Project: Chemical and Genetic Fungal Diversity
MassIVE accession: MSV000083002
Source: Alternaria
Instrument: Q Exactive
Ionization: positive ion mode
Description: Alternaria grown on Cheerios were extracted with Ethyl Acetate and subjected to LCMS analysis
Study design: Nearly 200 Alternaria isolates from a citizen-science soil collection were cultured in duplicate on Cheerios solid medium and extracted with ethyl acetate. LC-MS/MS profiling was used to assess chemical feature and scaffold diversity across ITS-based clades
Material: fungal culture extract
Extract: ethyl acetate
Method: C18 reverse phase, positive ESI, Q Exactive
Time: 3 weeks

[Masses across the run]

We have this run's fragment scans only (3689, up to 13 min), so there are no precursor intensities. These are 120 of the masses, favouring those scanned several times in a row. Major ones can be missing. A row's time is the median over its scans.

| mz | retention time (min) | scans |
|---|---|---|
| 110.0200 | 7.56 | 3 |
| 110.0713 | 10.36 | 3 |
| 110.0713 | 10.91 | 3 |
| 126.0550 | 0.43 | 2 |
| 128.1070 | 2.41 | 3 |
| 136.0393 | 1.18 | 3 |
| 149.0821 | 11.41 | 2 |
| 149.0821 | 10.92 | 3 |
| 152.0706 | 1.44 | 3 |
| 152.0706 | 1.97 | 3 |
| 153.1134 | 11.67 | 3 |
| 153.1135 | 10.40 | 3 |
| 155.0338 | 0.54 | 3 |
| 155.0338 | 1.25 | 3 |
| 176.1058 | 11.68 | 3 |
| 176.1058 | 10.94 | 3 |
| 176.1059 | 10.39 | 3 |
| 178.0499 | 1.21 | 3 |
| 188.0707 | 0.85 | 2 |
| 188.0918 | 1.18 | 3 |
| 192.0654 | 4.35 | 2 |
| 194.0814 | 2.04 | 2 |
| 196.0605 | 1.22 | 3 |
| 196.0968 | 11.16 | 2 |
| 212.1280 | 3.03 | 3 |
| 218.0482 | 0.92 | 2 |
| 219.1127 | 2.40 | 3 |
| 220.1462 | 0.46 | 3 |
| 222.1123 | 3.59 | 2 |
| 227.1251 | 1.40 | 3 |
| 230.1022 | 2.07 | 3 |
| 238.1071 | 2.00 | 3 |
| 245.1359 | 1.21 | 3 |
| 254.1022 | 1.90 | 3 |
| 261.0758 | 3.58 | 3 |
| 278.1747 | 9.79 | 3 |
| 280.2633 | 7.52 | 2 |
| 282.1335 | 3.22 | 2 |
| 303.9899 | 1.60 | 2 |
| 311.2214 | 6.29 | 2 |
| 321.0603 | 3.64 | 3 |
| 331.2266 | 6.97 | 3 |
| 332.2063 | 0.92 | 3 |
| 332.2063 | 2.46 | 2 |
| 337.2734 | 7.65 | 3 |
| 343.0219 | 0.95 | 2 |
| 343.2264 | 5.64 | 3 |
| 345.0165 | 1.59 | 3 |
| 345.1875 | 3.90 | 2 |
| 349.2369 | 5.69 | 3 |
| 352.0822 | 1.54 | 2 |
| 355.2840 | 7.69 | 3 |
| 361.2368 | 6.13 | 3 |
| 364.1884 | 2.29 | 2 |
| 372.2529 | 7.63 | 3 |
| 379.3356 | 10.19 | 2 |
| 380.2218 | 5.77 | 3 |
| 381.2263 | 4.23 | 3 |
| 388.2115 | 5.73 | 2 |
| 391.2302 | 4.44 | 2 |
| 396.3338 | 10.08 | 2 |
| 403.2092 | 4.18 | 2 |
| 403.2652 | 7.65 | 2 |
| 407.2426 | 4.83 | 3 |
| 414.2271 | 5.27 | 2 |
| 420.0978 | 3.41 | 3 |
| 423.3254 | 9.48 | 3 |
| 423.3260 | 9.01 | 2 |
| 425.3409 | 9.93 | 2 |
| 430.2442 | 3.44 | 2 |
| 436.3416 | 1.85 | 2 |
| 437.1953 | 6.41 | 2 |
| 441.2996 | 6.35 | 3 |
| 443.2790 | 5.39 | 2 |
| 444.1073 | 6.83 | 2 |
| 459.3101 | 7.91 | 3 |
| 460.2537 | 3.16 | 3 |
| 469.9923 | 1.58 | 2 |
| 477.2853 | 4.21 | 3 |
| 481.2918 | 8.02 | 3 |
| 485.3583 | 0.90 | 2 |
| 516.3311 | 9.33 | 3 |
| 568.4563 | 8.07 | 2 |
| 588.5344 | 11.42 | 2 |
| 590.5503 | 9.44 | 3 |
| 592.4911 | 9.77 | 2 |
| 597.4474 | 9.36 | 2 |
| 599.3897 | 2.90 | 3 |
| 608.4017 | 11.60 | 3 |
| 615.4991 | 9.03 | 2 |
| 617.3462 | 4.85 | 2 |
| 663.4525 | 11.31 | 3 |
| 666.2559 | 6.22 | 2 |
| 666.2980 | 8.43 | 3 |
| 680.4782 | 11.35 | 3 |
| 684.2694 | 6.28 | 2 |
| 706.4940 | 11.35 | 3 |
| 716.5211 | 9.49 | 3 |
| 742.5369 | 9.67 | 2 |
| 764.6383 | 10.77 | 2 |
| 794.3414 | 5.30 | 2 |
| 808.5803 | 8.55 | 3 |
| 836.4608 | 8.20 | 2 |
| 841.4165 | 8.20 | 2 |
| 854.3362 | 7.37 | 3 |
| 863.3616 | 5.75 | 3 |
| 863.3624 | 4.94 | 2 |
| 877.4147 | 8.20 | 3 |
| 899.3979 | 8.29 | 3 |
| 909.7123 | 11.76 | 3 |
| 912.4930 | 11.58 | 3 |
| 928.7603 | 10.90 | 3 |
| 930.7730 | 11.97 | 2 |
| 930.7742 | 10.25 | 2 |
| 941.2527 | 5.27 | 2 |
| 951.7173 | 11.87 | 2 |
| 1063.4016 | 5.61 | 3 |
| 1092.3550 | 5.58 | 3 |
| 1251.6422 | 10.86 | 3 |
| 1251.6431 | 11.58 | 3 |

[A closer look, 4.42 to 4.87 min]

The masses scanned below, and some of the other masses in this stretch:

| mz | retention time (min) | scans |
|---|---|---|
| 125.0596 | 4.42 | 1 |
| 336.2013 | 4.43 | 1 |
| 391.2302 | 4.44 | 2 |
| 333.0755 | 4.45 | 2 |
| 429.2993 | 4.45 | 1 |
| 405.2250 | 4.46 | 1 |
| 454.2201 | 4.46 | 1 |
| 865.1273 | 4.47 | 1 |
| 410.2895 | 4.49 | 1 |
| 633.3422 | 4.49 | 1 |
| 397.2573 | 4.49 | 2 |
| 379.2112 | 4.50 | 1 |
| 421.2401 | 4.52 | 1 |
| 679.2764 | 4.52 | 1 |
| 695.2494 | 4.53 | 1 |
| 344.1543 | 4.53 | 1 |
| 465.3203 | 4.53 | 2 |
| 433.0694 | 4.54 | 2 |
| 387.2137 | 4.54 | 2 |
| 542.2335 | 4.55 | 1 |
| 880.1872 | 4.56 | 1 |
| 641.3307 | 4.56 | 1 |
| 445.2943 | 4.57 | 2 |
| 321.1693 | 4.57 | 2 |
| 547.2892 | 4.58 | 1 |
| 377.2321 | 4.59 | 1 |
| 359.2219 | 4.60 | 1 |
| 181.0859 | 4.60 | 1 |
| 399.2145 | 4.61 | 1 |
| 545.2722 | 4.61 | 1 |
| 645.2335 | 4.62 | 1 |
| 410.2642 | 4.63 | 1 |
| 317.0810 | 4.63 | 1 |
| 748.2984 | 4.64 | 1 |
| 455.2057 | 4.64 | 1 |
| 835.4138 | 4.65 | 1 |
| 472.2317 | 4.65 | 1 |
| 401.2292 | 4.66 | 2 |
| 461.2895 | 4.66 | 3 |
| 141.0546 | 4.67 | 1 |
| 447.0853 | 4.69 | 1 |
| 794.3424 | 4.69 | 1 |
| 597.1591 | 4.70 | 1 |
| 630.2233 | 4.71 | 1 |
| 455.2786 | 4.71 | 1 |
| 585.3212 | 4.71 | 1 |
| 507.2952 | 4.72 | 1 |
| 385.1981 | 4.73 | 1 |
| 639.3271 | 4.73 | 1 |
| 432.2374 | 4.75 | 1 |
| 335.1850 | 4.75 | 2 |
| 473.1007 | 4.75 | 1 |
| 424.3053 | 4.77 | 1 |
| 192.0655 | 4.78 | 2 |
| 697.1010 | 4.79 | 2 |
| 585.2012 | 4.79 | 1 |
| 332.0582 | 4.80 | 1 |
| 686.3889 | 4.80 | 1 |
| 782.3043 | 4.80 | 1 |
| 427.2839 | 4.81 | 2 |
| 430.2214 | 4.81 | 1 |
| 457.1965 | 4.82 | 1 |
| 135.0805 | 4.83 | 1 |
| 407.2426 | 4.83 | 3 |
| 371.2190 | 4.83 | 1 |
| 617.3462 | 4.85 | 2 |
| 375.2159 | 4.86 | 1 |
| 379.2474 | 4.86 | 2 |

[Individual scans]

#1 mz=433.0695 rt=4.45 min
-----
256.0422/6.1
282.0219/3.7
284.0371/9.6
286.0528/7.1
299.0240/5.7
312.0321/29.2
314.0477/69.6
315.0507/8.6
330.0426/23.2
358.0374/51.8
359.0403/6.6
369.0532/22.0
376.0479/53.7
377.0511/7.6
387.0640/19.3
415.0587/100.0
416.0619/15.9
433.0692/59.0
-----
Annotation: Reads as iron adduct ion (FeC18H21N2O7+).

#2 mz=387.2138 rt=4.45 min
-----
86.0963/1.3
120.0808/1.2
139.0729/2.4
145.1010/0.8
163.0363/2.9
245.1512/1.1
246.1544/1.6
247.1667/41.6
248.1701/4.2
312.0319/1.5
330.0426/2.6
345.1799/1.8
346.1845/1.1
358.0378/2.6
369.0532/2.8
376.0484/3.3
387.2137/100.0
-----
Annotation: Ion C21H32NaO5+, likely [M+Na]+ of C21H32O5; structure open. A better scan would help confirm this.
Annotated peaks:
  139.0729 = C6H12NaO2+
  163.0363 = C7H8NaO3+
  247.1667 = C14H24NaO2+
  387.2137 = C21H32NaO5+ (precursor)

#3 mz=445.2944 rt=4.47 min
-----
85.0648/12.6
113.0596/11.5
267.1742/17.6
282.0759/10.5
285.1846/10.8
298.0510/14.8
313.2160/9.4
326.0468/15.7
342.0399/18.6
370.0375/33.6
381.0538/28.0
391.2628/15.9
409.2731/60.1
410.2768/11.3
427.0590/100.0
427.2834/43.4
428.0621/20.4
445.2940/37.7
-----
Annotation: Ion C27H41O5+, likely [M+H]+ of C27H40O5; structure open.

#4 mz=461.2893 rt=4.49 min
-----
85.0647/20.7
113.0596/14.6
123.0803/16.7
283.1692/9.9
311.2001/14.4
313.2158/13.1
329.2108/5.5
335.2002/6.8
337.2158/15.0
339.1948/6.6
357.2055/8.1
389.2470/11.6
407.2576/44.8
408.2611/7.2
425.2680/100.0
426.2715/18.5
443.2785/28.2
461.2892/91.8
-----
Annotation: Ion formula C27H41O6+; adduct and structure open.
Annotated peaks:
  85.0647 = C5H9O+
  113.0596 = C6H9O2+
  123.0803 = C8H11O+
  283.1692 = C19H23O2+
  311.2001 = C21H27O2+
  313.2158 = C21H29O2+
  329.2108 = C21H29O3+
  357.2055 = C22H29O4+
  389.2470 = C27H33O2+
  407.2576 = C27H35O3+ loss of 3 H2O
  425.2680 = C27H37O4+ loss of 2 H2O
  443.2785 = C27H39O5+ loss of H2O
  461.2892 = C27H41O6+ (precursor)

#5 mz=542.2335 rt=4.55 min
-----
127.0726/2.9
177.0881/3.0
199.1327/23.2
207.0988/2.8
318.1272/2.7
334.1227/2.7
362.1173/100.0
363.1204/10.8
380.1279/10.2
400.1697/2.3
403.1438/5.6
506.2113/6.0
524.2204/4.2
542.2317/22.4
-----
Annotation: C26H30F2N7O4+ fits the precursor's mass; [M+H]+ of C26H29F2N7O4. Structure not assigned.
Annotated peaks:
  199.1327 = C11H19O3+
  506.2113 = C26H26F2N7O2+ loss of 2 H2O
  524.2204 = C26H28F2N7O3+ loss of H2O
  542.2317 = C26H30F2N7O4+ (precursor)

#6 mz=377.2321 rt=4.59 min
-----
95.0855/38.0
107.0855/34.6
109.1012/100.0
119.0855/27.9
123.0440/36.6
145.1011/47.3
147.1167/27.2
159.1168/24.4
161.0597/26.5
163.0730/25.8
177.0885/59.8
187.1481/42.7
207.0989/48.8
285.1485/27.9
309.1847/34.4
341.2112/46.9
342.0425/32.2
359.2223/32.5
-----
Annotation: Ion C22H33O5+, likely [M+H]+ of C22H32O5; structure open. A better scan would help confirm this.
Annotated peaks:
  95.0855 = C7H11+
  107.0855 = C8H11+
  109.1012 = C8H13+
  119.0855 = C9H11+
  123.0440 = C7H7O2+
  145.1011 = C11H13+
  147.1167 = C11H15+
  159.1168 = C12H15+
  161.0597 = C10H9O2+
  187.1481 = C14H19+
  309.1847 = C21H25O2+
  341.2112 = C22H29O3+ loss of 2 H2O
  359.2223 = C22H31O4+ loss of H2O

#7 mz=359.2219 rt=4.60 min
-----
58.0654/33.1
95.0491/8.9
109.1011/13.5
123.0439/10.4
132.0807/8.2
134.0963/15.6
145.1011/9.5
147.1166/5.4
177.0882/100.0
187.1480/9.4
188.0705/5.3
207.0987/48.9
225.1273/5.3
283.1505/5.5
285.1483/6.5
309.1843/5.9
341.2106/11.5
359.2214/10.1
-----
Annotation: Elutes with scan 6, and the two masses fit one molecule, C22H32O5, as [M+H]+ there and [M+H-H2O]+ here. The ion is then C22H31O4+.

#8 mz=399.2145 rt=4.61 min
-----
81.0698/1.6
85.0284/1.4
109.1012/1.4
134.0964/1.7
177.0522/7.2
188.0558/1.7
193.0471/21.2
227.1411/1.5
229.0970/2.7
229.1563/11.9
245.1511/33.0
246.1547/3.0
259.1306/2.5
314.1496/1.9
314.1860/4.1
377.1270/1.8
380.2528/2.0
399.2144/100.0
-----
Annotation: Appears at about the same time as scan 6, and the two masses fit one molecule, C22H32O5, as [M+H]+ there and [M+Na]+ here. That would make the ion C22H32NaO5+.
Annotated peaks:
  81.0698 = C6H9+
  85.0284 = C4H5O2+
  109.1012 = C8H13+
  177.0522 = C8H10NaO3+
  193.0471 = C8H10NaO4+
  227.1411 = C14H20NaO+
  229.1563 = C14H22NaO+
  245.1511 = C14H22NaO2+
  259.1306 = C14H20NaO3+
  314.1860 = C18H27NaO3+•
  399.2144 = C22H32NaO5+ (precursor)

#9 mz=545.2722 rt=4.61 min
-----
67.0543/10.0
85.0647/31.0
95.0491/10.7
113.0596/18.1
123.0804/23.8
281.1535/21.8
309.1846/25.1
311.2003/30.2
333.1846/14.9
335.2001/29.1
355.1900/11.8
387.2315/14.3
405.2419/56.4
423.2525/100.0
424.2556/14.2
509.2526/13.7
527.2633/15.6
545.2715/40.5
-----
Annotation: Ion formula C30H41O9+; adduct and structure open.
Annotated peaks:
  67.0543 = C5H7+
  85.0647 = C5H9O+
  95.0491 = C6H7O+
  113.0596 = C6H9O2+
  123.0804 = C8H11O+
  281.1535 = C19H21O2+
  309.1846 = C21H25O2+
  311.2003 = C21H27O2+
  333.1846 = C23H25O2+
  335.2001 = C23H27O2+
  355.1900 = C22H27O4+
  387.2315 = C27H31O2+
  405.2419 = C27H33O3+
  423.2525 = C27H35O4+
  509.2526 = C30H37O7+ loss of 2 H2O
  527.2633 = C30H39O8+ loss of H2O
  545.2715 = C30H41O9+ (precursor)

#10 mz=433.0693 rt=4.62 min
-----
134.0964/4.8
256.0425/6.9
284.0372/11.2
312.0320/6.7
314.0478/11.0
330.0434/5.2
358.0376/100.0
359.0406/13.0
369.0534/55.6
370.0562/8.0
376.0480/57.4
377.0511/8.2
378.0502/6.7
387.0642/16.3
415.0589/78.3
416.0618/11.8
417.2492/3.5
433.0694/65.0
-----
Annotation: Ion formula probably C19H17N2O8S+. A better scan would help confirm this.
Annotated peaks:
  134.0964 = C9H12N+
  256.0425 = C14H10NO2S+
  284.0372 = C15H10NO3S+
  312.0320 = C16H10NO4S+
  314.0478 = C16H12NO4S+
  330.0434 = C16H12NO5S+
  358.0376 = C17H12NO6S+ loss of C2H5NO2
  369.0534 = C18H13N2O5S+ loss of CH2O2 + H2O
  376.0480 = C17H14NO7S+ loss of C2H3NO
  387.0642 = C18H15N2O6S+ loss of CH2O2
  415.0589 = C19H15N2O7S+ loss of H2O
  433.0694 = C19H17N2O8S+ (precursor)

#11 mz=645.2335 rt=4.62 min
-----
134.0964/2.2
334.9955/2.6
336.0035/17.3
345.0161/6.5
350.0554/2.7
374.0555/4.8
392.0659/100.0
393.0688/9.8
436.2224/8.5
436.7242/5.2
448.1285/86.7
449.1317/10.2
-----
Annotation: Ion formula probably C33H39O13+. The selected precursor is its M+2 isotope peak.

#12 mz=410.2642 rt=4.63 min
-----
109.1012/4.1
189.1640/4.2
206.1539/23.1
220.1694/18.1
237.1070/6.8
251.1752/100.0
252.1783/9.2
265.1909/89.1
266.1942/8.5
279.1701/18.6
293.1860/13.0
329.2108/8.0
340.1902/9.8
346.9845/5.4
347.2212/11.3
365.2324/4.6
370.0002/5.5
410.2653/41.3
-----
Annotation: Level 4: C21H35N3O5 | [M+H]+.
Annotated peaks:
  109.1012 = C8H13+
  189.1640 = C14H21+
  206.1539 = C13H20NO+
  220.1694 = C14H22NO+
  251.1752 = C14H23N2O2+
  265.1909 = C15H25N2O2+
  279.1701 = C15H23N2O3+
  293.1860 = C16H25N2O3+
  410.2653 = C21H36N3O5+ (precursor)

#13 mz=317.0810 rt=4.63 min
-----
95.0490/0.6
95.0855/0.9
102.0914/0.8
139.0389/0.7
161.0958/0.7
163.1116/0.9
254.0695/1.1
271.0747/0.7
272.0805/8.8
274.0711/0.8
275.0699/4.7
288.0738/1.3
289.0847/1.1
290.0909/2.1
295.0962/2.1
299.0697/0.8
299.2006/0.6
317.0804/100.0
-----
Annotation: Precursor loses C2H2O to 275.0699. Low-mass fragments fit 163.1116 C11H15O+, 139.0389 C7H7O3+, 102.0914 C5H12NO+, 95.0855 C7H11+, 95.0490 C6H7O+.

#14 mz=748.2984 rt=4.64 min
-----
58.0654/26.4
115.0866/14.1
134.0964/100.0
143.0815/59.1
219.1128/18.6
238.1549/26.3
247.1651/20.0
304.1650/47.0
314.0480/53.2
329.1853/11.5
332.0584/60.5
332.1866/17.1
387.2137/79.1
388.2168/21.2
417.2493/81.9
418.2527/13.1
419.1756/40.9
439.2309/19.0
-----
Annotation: Low-mass fragments fit 143.0815 C6H11N2O2+, 134.0964 C9H12N+, 115.0866 C5H11N2O+, 58.0654 C3H8N+.

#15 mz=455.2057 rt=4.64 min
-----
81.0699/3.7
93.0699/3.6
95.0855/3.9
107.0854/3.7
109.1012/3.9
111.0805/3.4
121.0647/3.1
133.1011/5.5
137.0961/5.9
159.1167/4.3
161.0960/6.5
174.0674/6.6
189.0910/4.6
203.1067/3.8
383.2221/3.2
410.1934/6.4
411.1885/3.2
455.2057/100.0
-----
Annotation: Ion C22H32KN4O4+, likely [M+K]+ of C22H32N4O4; structure open. Another ion of the same compound would help confirm this.
Annotated peaks:
  81.0699 = C6H9+
  93.0699 = C7H9+
  95.0855 = C7H11+
  107.0854 = C8H11+
  109.1012 = C8H13+
  111.0805 = C7H11O+
  121.0647 = C8H9O+
  133.1011 = C10H13+
  137.0961 = C9H13O+
  159.1167 = C12H15+
  161.0960 = C11H13O+
  174.0674 = C9H13KN+
  189.0910 = C12H13O2+
  203.1067 = C13H15O2+
  455.2057 = C22H32KN4O4+ (precursor)

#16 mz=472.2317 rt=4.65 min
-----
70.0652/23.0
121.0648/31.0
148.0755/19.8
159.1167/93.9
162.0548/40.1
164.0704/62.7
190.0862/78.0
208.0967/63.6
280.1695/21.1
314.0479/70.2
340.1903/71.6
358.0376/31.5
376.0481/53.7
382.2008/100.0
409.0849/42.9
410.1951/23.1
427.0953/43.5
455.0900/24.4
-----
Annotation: Ion formula probably C26H34NO7+.
Annotated peaks:
  70.0652 = C4H8N+
  121.0648 = C8H9O+
  148.0755 = C9H10NO+
  159.1167 = C12H15+
  162.0548 = C9H8NO2+
  164.0704 = C9H10NO2+
  190.0862 = C11H12NO2+
  208.0967 = C11H14NO3+
  280.1695 = C19H22NO+
  340.1903 = C21H26NO3+
  382.2008 = C23H28NO4+ loss of C3H6O3
  410.1951 = C24H28NO5+ loss of C2H6O2

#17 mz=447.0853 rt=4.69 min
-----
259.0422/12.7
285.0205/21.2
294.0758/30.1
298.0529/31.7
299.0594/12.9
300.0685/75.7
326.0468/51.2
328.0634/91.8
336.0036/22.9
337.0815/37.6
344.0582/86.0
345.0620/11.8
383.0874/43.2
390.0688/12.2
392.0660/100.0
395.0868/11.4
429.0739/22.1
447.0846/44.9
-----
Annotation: Ion C20H19N2O8S+, likely [M+H]+ of C20H18N2O8S; structure open.
Annotated peaks:
  259.0422 = C14H11O3S+
  285.0205 = C15H9O4S+
  294.0758 = C17H12NO4+
  298.0529 = C16H12NO3S+
  300.0685 = C16H14NO3S+
  326.0468 = C17H12NO4S+
  328.0634 = C17H14NO4S+
  336.0036 = C13H8N2O7S+•
  337.0815 = C18H13N2O5+
  344.0582 = C17H14NO5S+
  383.0874 = C19H15N2O7+ loss of CH4OS
  392.0660 = C17H16N2O7S+•
  395.0868 = C20H15N2O7+
  429.0739 = C20H17N2O7S+ loss of H2O
  447.0846 = C20H19N2O8S+ (precursor)

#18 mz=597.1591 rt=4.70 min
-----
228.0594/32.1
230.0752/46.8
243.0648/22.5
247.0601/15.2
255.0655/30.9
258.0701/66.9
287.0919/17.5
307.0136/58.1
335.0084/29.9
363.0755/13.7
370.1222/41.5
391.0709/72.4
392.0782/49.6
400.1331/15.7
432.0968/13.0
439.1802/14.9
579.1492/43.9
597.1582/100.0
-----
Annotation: Ion formula C30H29O13+; adduct and structure open. A better scan would help confirm this.

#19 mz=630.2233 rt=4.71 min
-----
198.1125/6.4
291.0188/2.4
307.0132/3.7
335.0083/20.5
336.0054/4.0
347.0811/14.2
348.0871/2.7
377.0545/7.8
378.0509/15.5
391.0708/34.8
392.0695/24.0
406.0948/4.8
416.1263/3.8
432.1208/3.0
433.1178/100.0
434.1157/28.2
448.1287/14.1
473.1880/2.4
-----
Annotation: Formula candidates: C37H32N3O7+ 0.15.

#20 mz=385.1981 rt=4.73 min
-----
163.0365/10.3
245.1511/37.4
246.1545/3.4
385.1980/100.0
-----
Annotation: Ion C21H30NaO5+, likely [M+Na]+ of C21H30O5; structure open.
Annotated peaks:
  163.0365 = C7H8NaO3+
  245.1511 = C14H22NaO2+
  385.1980 = C21H30NaO5+ (precursor)
Ranked candidates for C21H30O5 [M+Na]+:
  Talarolutin A, CC1CC(=O)C2=C(O1)OC1(C)CCC3C(C)(C)C(O)CC(=O)C3(C)C1C2 6%
  CC1CC(=O)C2=C(O1)OC1(C)CCC3(O)C(C)(C)CCC(=O)C3(C)C1C2 4%
  something else 90%

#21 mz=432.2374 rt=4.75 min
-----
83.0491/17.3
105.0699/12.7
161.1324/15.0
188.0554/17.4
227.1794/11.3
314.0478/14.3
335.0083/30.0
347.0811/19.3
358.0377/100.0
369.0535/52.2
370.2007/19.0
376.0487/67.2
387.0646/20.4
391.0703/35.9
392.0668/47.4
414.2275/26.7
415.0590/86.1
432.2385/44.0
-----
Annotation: Ion formula probably C24H34NO6+. Some main peaks are unassigned, so the spectrum may be mixed.

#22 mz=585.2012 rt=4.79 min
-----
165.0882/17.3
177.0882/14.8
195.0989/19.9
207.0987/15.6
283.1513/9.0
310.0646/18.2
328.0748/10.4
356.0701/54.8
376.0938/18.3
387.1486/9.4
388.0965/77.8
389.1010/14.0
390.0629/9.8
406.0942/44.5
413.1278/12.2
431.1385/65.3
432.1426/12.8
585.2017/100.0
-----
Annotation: The ion is best explained as C26H27F2N8O6+.
Annotated peaks:
  165.0882 = C6H9N6+
  177.0882 = C7H9N6+
  585.2017 = C26H27F2N8O6+ (precursor)

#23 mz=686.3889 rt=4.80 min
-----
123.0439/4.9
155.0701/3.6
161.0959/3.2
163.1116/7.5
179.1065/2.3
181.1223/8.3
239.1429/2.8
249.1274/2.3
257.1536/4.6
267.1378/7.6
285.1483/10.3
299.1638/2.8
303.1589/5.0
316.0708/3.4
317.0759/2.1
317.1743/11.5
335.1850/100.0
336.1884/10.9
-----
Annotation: Ion C38H56NO10+, likely [2M+NH4]+ of C19H26O5; structure open. Another ion of the same compound would help confirm this.
Annotated peaks:
  123.0439 = C7H7O2+
  163.1116 = C11H15O+
  181.1223 = C11H17O2+
  257.1536 = C17H21O2+
  267.1378 = C18H19O2+
  285.1483 = C18H21O3+
  303.1589 = C18H23O4+
  317.1743 = C19H25O4+
  335.1850 = C19H27O5+

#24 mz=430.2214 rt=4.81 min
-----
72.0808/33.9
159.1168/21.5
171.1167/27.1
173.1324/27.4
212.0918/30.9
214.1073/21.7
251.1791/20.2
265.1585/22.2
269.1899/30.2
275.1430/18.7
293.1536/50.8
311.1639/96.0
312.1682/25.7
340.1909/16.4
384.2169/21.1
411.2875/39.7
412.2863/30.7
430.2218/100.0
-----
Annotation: Ion formula probably C24H32NO6+. A better scan would help confirm this.
Annotated peaks:
  72.0808 = C4H10N+
  159.1168 = C12H15+
  171.1167 = C13H15+
  173.1324 = C13H17+
  212.0918 = C10H14NO4+
  214.1073 = C10H16NO4+
  251.1791 = C19H23+
  265.1585 = C19H21O+
  269.1899 = C19H25O+
  293.1536 = C20H21O2+
  311.1639 = C20H23O3+
  340.1909 = C21H26NO3+ loss of C3H6O3
  384.2169 = C23H30NO4+ loss of CH2O2
  430.2218 = C24H32NO6+ (precursor)

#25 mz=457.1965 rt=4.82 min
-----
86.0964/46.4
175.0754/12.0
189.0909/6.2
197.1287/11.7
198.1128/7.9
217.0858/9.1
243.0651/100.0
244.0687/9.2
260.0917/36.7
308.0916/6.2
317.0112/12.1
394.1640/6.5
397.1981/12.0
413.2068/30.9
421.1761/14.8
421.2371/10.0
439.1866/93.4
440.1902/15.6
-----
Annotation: Ion formula probably C24H29N2O7+.
Annotated peaks:
  86.0964 = C5H12N+
  175.0754 = C11H11O2+
  189.0909 = C12H13O2+
  197.1287 = C10H17N2O2+
  198.1128 = C10H16NO3+
  217.0858 = C13H13O3+
  243.0651 = C14H11O4+
  260.0917 = C14H14NO4+
  308.0916 = C18H14NO4+
  394.1640 = C23H24NO5+ loss of CH5NO2
  413.2068 = C23H29N2O5+ loss of CO2
  421.1761 = C24H25N2O5+ loss of 2 H2O
  439.1866 = C24H27N2O6+ loss of H2O

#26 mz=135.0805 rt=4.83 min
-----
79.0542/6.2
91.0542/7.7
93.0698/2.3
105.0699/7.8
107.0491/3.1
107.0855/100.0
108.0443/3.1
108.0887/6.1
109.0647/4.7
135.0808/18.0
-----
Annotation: Ion C9H11O+, likely [M+H]+ of C9H10O; structure open.
Annotated peaks:
  79.0542 = C6H7+ loss of C3H4O
  91.0542 = C7H7+ loss of C2H4O
  105.0699 = C8H9+ loss of CH2O
  107.0855 = C8H11+ loss of CO
  109.0647 = C7H9O+ loss of C2H2
  135.0808 = C9H11O+ (precursor)
Ranked candidates for C9H10O [M+H]+:
  3,4-Dimethylbenzaldehyde, Cc1ccc(C=O)cc1C 15%
  2,4-Dimethylbenzaldehyde, Cc1ccc(C=O)c(C)c1 7%
  3,5-Dimethylbenzaldehyde, Cc1cc(C)cc(C=O)c1 4%
  something else 74%

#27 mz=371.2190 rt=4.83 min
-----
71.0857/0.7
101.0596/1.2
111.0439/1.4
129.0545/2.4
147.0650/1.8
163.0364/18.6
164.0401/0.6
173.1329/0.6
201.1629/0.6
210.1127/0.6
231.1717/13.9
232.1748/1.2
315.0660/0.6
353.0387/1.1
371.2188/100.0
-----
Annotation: Ion C21H32NaO4+, likely [M+Na]+ of C21H32O4; structure open.
Annotated peaks:
  101.0596 = C5H9O2+
  111.0439 = C6H7O2+
  129.0545 = C6H9O3+
  147.0650 = C6H11O4+
  163.0364 = C7H8NaO3+
  231.1717 = C14H24NaO+
  371.2188 = C21H32NaO4+ (precursor)
Ranked candidates for C21H32O4 [M+Na]+:
  ACTG toxin B, CC(C)=CCC=C(C)C1CCC(C)(O)C1CC1=C(O)CCC(O)C1=O 4%
  CC(C)=CCCC(C)C1(O)CCC2(C)OC3=C(CC21)C(=O)C(O)CC3 4%
  Tricycloalternarene I, CC(C)=CCCC(C)(O)C1CCC2(C)OC3=C(CC12)C(=O)C(O)CC3 4%
  something else 88%

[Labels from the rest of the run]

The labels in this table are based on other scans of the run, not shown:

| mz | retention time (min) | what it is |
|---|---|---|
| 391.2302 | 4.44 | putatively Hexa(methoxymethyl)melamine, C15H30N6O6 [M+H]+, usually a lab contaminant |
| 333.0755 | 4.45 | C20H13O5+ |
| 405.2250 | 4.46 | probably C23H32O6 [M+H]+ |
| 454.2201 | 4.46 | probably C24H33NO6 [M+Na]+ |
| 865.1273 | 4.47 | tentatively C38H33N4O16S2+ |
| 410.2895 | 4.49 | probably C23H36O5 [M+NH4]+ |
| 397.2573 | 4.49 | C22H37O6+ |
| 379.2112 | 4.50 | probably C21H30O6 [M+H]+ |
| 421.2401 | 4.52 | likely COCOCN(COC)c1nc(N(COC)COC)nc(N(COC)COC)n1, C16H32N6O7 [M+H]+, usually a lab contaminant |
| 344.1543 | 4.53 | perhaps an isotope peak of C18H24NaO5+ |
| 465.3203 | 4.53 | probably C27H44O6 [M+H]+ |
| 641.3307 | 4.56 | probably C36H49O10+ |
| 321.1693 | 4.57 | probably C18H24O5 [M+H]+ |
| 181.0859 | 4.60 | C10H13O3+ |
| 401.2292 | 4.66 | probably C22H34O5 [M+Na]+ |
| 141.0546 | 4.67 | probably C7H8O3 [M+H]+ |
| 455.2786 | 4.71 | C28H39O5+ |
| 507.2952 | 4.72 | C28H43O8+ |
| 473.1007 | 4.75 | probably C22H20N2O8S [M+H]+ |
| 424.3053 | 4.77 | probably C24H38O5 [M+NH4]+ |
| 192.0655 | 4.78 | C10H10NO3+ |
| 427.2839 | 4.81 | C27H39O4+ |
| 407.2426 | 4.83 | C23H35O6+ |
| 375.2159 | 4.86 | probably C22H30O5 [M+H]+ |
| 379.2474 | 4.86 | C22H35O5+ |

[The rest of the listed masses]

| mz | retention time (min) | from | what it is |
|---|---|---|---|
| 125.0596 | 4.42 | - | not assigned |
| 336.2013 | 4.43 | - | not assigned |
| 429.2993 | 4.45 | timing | probably [M+H-2H2O]+ of the molecule that gives 465.3203 (C27H44O6) |
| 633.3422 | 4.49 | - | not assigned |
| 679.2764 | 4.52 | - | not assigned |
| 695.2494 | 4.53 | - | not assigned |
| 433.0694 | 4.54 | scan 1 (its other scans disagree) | probably an iron adduct ion |
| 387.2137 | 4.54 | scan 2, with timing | probably C21H32O5 [M+Na]+, though it may just be [M+H-H2O]+ of the molecule that gives 405.2250 (C23H32O6) |
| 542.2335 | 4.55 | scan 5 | probably C26H29F2N7O4 [M+H]+ |
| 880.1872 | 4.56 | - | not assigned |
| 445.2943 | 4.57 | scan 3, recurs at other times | probably C27H40O5 [M+H]+ (perhaps background, or a peak's tail) |
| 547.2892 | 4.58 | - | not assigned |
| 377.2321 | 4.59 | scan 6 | probably C22H32O5 [M+H]+ |
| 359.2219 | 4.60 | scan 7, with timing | probably [M+H-H2O]+ of the molecule that gives 377.2321 (C22H32O5) |
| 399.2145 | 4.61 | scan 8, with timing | probably [M+Na]+ of the molecule that gives 377.2321 (C22H32O5) |
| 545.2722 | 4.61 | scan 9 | C30H41O9+ |
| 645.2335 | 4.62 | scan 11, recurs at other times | perhaps an isotope peak of C33H39O13+ (perhaps background, or a peak's tail) |
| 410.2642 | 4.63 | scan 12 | probably C21H35N3O5 [M+H]+ |
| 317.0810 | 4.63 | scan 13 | not assigned |
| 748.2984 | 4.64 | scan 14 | not assigned |
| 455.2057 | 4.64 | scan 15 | probably C22H32N4O4 [M+K]+ |
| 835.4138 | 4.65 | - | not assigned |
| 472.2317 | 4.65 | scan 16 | tentatively C26H34NO7+ |
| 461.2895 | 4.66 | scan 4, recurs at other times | C27H41O6+ (perhaps background, or a peak's tail) |
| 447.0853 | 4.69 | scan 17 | probably C20H18N2O8S [M+H]+ |
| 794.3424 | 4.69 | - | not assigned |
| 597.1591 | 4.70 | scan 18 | probably C30H29O13+ |
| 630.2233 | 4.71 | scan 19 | not assigned |
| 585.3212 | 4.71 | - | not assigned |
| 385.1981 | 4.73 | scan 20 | probably C21H30O5 [M+Na]+ |
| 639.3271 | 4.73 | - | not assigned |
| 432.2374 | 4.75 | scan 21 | tentatively C24H34NO6+ (the spectrum may be mixed) |
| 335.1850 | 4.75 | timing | probably [M+H]+ of the molecule that gives 686.3889 (C19H26O5) |
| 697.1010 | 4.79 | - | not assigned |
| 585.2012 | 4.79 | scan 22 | C26H27F2N8O6+ |
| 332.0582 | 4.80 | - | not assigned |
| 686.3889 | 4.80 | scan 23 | probably C19H26O5 [2M+NH4]+ |
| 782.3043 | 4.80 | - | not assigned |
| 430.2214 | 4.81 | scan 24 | tentatively C24H32NO6+ |
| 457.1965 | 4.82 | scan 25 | tentatively C24H29N2O7+ |
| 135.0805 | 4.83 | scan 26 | probably C9H10O [M+H]+ |
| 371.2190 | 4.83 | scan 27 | probably C21H32O4 [M+Na]+ |
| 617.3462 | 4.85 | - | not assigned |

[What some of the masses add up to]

- At 4.53 min, 2 masses probably come from one molecule, C27H44O6: 465.3203 [M+H]+ and 429.2993 [M+H-2H2O]+.
- At 4.59 min, 3 masses probably come from one molecule, C22H32O5: 377.2321 [M+H]+, 399.2145 [M+Na]+ and 359.2219 [M+H-H2O]+.
- At 4.80 min, 2 masses probably come from one molecule, C19H26O5: 686.3889 [2M+NH4]+ and 335.1850 [M+H]+.